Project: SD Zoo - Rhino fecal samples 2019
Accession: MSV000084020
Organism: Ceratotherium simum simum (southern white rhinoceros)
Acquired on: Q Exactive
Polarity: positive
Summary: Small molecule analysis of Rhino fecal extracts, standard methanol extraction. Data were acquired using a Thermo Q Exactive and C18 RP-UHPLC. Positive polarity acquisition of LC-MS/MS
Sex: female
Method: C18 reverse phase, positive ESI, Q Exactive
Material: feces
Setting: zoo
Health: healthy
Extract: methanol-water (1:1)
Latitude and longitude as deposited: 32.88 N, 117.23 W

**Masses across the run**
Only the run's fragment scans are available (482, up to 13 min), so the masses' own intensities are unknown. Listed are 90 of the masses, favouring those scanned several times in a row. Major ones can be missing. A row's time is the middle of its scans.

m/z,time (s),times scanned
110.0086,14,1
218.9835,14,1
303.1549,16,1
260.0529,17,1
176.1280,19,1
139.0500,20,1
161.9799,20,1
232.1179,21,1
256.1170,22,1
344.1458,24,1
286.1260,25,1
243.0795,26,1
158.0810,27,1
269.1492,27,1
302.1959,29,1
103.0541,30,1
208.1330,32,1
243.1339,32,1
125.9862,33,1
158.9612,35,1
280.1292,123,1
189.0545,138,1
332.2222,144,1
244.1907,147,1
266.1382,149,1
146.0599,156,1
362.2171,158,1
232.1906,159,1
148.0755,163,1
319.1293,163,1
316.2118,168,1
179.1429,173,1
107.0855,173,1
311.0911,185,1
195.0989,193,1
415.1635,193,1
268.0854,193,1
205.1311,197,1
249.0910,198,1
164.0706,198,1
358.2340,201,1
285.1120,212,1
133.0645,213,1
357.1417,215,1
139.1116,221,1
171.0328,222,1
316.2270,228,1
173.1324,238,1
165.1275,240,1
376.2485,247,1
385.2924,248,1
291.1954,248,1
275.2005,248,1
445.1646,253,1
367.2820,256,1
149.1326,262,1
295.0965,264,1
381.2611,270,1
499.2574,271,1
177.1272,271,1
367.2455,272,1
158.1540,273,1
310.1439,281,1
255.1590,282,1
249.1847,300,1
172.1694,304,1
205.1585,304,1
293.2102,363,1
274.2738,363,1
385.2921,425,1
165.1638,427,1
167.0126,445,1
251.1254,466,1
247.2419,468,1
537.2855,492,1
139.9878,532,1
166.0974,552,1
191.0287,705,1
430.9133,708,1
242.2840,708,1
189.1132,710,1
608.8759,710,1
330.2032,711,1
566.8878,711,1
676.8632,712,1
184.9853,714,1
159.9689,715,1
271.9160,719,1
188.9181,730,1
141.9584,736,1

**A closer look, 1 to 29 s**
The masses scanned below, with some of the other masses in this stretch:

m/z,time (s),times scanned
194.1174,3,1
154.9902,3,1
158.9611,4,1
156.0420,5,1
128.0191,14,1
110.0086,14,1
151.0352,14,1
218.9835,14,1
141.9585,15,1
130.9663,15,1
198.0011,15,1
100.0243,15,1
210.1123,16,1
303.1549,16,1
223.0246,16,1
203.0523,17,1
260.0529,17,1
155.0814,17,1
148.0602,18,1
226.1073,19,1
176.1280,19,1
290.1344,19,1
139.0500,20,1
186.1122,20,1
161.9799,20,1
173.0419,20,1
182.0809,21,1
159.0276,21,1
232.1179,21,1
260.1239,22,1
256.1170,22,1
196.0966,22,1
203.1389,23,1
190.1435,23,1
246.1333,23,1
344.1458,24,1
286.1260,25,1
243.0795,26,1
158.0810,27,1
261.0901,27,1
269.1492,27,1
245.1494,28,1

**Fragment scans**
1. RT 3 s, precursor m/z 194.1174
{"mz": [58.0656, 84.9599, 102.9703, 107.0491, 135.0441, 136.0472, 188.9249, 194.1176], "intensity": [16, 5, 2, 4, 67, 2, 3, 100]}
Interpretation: [M]+ of C11H16NO2; best candidate, uncertain: (4-carboxyphenyl)methyl-trimethylazanium, C[N+](C)(C)Cc1ccc(C(=O)O)cc1.
Ranked candidates for C11H16NO2 [M]+:
- 0.57 (4-carboxyphenyl)methyl-trimethylazanium, C[N+](C)(C)Cc1ccc(C(=O)O)cc1
- 0.06 (3-carboxyphenyl)methyl-trimethylazanium, C[N+](C)(C)Cc1cccc(C(=O)O)c1
- 0.37 not listed
Peaks:
- 58.0656 = C3H8N+
- 107.0491 = C7H7O+
- 135.0441 = C8H7O2+
- 194.1176 = precursor

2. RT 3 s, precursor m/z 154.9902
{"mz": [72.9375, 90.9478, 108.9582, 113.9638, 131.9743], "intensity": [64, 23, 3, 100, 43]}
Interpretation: Reads as inorganic or metal-containing ion.

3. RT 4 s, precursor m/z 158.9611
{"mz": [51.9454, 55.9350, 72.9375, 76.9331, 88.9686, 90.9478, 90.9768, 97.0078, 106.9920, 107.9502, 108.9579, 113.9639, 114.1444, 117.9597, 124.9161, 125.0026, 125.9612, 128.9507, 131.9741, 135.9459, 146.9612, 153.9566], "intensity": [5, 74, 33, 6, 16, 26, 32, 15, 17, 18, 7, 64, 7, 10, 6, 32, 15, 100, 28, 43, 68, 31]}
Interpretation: Reads as inorganic or metal-containing ion.

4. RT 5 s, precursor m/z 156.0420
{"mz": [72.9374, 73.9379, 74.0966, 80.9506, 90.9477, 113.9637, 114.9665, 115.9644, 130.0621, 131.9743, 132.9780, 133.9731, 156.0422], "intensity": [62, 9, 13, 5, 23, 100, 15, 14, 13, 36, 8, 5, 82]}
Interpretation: Reads as inorganic or metal-containing ion. A better scan would help confirm this.

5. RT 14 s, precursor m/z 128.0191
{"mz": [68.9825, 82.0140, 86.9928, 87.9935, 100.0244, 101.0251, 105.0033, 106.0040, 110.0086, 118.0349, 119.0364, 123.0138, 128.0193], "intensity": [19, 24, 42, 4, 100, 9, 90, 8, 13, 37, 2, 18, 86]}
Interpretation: Reads as magnesium adduct ion (MgC3H6NO3+).

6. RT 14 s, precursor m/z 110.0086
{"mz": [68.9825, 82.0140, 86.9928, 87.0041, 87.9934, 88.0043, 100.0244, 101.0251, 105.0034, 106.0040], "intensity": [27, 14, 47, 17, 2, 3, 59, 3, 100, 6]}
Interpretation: Reads as magnesium adduct ion (MgC3H4NO2+).

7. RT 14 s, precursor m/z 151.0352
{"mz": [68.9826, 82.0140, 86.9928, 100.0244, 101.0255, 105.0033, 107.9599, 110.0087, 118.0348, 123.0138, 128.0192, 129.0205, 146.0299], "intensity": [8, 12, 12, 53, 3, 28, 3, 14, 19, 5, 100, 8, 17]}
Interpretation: Reads as magnesium adduct ion (MgC5H7N2O2+).

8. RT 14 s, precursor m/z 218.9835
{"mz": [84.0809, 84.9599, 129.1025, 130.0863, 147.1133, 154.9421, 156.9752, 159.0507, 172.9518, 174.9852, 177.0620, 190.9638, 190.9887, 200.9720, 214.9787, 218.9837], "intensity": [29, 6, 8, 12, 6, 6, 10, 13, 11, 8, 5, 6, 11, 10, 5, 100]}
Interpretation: Tentative composition C7H4N2NaO3S+. This spectrum alone may not be enough to confirm it.

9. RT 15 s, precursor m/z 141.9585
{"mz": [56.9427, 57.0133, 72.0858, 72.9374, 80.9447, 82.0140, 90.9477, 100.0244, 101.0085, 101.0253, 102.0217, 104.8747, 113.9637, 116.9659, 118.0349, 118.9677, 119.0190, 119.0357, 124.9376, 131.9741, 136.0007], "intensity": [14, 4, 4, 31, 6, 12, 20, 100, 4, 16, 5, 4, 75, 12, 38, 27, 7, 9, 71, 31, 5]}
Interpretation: Reads as inorganic or metal-containing ion. A better scan would help confirm this.

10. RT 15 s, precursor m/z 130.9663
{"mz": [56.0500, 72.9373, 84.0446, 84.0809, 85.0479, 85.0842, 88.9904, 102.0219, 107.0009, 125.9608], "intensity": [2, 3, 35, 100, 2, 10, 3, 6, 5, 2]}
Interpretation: Reads as iron adduct ion (FeC2H5NO2+). A better scan would help confirm this.

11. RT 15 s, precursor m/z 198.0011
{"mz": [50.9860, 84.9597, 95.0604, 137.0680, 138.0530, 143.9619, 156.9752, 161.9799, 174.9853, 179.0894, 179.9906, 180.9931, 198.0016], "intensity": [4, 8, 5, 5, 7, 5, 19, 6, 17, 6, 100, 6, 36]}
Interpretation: Likely formula C5H5NO6 ([M+Na]+, ion C5H5NNaO6+).
Ranked candidates for C5H5NO6 [M+Na]+:
- 0.11 N=C(C(=O)O)C(C(=O)O)C(=O)O (in silico)
- 0.04 O=C1NC(=O)C(O)(O)C(O)=C1O (in silico)
- 0.85 not listed
Peaks:
- 156.9752 = C3H2NaO6+
- 179.9906 = C5H3NNaO5+
- 198.0016 = precursor

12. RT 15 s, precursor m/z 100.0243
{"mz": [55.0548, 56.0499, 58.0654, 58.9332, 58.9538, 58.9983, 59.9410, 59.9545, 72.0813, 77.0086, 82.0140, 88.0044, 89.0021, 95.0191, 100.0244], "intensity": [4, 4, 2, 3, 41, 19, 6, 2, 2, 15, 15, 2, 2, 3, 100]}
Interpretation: Reads as magnesium adduct ion (MgC2H6NO2+).

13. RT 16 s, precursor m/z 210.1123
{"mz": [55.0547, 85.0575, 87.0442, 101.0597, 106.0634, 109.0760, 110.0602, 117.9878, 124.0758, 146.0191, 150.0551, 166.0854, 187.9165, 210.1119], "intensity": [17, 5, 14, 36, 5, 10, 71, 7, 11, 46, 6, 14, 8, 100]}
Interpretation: Likely formula C11H15NO3 ([M+H]+, ion C11H16NO3+).
Peaks:
- 55.0547 = C4H7+
- 87.0442 = C4H7O2+
- 101.0597 = C5H9O2+
- 110.0602 = C6H8NO+
- 124.0758 = C7H10NO+
- 150.0551 = C8H8NO2+
- 166.0854 = C9H12NO2+
- 210.1119 = precursor

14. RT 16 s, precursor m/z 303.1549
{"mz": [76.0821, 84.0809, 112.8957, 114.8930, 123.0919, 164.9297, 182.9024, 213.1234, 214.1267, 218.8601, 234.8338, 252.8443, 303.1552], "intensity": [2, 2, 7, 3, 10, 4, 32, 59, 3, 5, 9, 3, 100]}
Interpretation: Tentative composition C13H23N2O6+. A better scan would help confirm this.
Ranked candidates for C13H22N2O6 [M+H]+:
- 0.10 Palythinol, COC1=C(NC(C)CO)CC(O)(CO)CC1=NCC(=O)O
- 0.04 COC1=C(NCCO)CC(O)(CO)CC1=[N+](C)CC(=O)[O-]
- 0.86 not listed
Peaks:
- 123.0919 = C7H11N2+
- 213.1234 = C10H17N2O3+
- 303.1552 = precursor

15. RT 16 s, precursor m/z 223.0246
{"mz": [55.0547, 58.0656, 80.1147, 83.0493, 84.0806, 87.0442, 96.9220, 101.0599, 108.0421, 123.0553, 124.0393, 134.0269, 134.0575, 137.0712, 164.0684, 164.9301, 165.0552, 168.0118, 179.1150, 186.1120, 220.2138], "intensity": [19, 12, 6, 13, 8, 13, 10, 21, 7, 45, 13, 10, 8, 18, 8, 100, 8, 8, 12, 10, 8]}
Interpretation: No annotation.

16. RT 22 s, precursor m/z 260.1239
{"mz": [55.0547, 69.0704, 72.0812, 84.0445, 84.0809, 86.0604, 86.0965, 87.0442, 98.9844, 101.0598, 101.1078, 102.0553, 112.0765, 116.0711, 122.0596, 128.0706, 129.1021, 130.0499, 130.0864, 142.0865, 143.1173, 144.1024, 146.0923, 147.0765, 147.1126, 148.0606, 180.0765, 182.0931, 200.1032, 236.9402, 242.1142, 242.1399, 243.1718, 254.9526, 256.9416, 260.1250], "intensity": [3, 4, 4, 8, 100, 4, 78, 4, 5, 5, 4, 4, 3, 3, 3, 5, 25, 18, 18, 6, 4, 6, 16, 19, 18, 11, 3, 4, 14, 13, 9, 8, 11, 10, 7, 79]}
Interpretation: Likely formula C10H17N3O5 ([M+H]+, ion C10H18N3O5+). Likely class: Carboxylic acids and derivatives.
Peaks:
- 69.0704 = C5H9+
- 84.0445 = C4H6NO+
- 84.0809 = C5H10N+
- 86.0604 = C4H8NO+
- 86.0965 = C5H12N+
- 101.0598 = C5H9O2+
- 101.1078 = C5H13N2+
- 128.0706 = C6H10NO2+
- 129.1021 = C6H13N2O+
- 130.0499 = C5H8NO3+
- 130.0864 = C6H12NO2+
- 142.0865 = C7H12NO2+
- 144.1024 = C7H14NO2+
- 146.0923 = C5H12N3O2+
- 147.0765 = C5H11N2O3+
- 147.1126 = C6H15N2O2+
- 148.0606 = C5H10NO4+
- 200.1032 = C8H14N3O3+
- 242.1142 = C10H16N3O4+
- 260.1250 = precursor

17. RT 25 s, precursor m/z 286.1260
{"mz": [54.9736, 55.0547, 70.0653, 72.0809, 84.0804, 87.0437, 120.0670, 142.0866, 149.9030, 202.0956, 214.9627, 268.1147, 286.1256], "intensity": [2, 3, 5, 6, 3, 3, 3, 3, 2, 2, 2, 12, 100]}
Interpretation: The ion is C11H21NNaO6+. This ion alone may not settle the call.
Peaks:
- 55.0547 = C4H7+
- 70.0653 = C4H8N+
- 72.0809 = C4H10N+
- 84.0804 = C5H10N+
- 87.0437 = C4H7O2+
- 142.0866 = C7H12NO2+
- 268.1147 = C11H19NNaO5+
- 286.1256 = precursor

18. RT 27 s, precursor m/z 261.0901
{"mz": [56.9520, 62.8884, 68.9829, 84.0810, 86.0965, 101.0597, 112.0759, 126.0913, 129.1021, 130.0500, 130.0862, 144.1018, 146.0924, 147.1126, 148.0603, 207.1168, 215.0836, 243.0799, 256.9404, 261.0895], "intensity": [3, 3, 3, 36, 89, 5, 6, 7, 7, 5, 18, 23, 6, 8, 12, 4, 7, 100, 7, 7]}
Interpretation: Likely formula C10H16N2O4S ([M+H]+, ion C10H17N2O4S+). Likely class: Biotin and derivatives.
Ranked candidates for C10H16N2O4S [M+H]+:
- 0.50 Biotin sulfoxide, O=C(O)CCCCC1C2NC(=O)NC2C[S+]1[O-]
- 0.04 O=C(O)CCCCC1SC(O)C2NC(=O)NC12
- 0.03 O=C(O)CCCCC1SCC2(O)NC(=O)NC12
- 0.03 O=C(O)CSCC(=O)NC1CCCCNC1=O
- 0.40 not listed
Peaks:
- 84.0810 = C5H10N+
- 86.0965 = C5H12N+
- 101.0597 = C5H9O2+
- 112.0759 = C6H10NO+
- 126.0913 = C7H12NO+
- 129.1021 = C6H13N2O+
- 130.0500 = C5H8NO3+
- 130.0862 = C6H12NO2+
- 144.1018 = C7H14NO2+
- 147.1126 = C6H15N2O2+
- 148.0603 = C5H10NO4+
- 243.0799 = C10H15N2O3S+
- 261.0895 = precursor

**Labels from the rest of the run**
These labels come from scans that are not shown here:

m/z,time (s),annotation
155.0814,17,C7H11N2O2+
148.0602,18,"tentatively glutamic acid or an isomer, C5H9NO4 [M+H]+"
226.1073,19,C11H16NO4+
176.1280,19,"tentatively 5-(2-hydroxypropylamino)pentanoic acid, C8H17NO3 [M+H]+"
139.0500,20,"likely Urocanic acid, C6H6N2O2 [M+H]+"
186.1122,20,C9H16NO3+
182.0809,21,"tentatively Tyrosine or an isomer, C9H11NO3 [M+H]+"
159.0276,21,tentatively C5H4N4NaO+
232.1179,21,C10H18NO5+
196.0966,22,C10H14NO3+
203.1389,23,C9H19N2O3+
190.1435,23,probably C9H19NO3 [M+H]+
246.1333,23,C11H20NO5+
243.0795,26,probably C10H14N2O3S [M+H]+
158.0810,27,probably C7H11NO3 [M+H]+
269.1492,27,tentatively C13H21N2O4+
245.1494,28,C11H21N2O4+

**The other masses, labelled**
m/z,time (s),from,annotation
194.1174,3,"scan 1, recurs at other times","tentatively (4-carboxyphenyl)methyl-trimethylazanium, C11H16NO2 [M]+, usually a lab contaminant (perhaps background, or a peak's tail)"
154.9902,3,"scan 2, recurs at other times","probably an inorganic or metal-containing ion (perhaps background, or a peak's tail)"
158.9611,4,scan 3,probably an inorganic or metal-containing ion
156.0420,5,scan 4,probably an inorganic or metal-containing ion
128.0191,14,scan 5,probably a magnesium adduct ion
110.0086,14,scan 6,probably a magnesium adduct ion
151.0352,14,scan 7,probably a magnesium adduct ion
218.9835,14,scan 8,tentatively C7H4N2NaO3S+
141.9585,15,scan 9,probably an inorganic or metal-containing ion
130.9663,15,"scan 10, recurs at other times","probably an iron adduct ion (perhaps background, or a peak's tail)"
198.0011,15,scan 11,probably C5H5NO6 [M+Na]+
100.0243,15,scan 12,probably a magnesium adduct ion
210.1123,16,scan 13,probably C11H15NO3 [M+H]+
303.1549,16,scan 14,tentatively C13H23N2O6+
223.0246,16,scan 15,unknown
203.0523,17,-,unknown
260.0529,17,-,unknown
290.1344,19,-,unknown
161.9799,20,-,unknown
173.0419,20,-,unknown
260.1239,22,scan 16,probably C10H17N3O5 [M+H]+
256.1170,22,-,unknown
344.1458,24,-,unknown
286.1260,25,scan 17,probably C11H21NNaO6+
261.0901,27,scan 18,probably C10H16N2O4S [M+H]+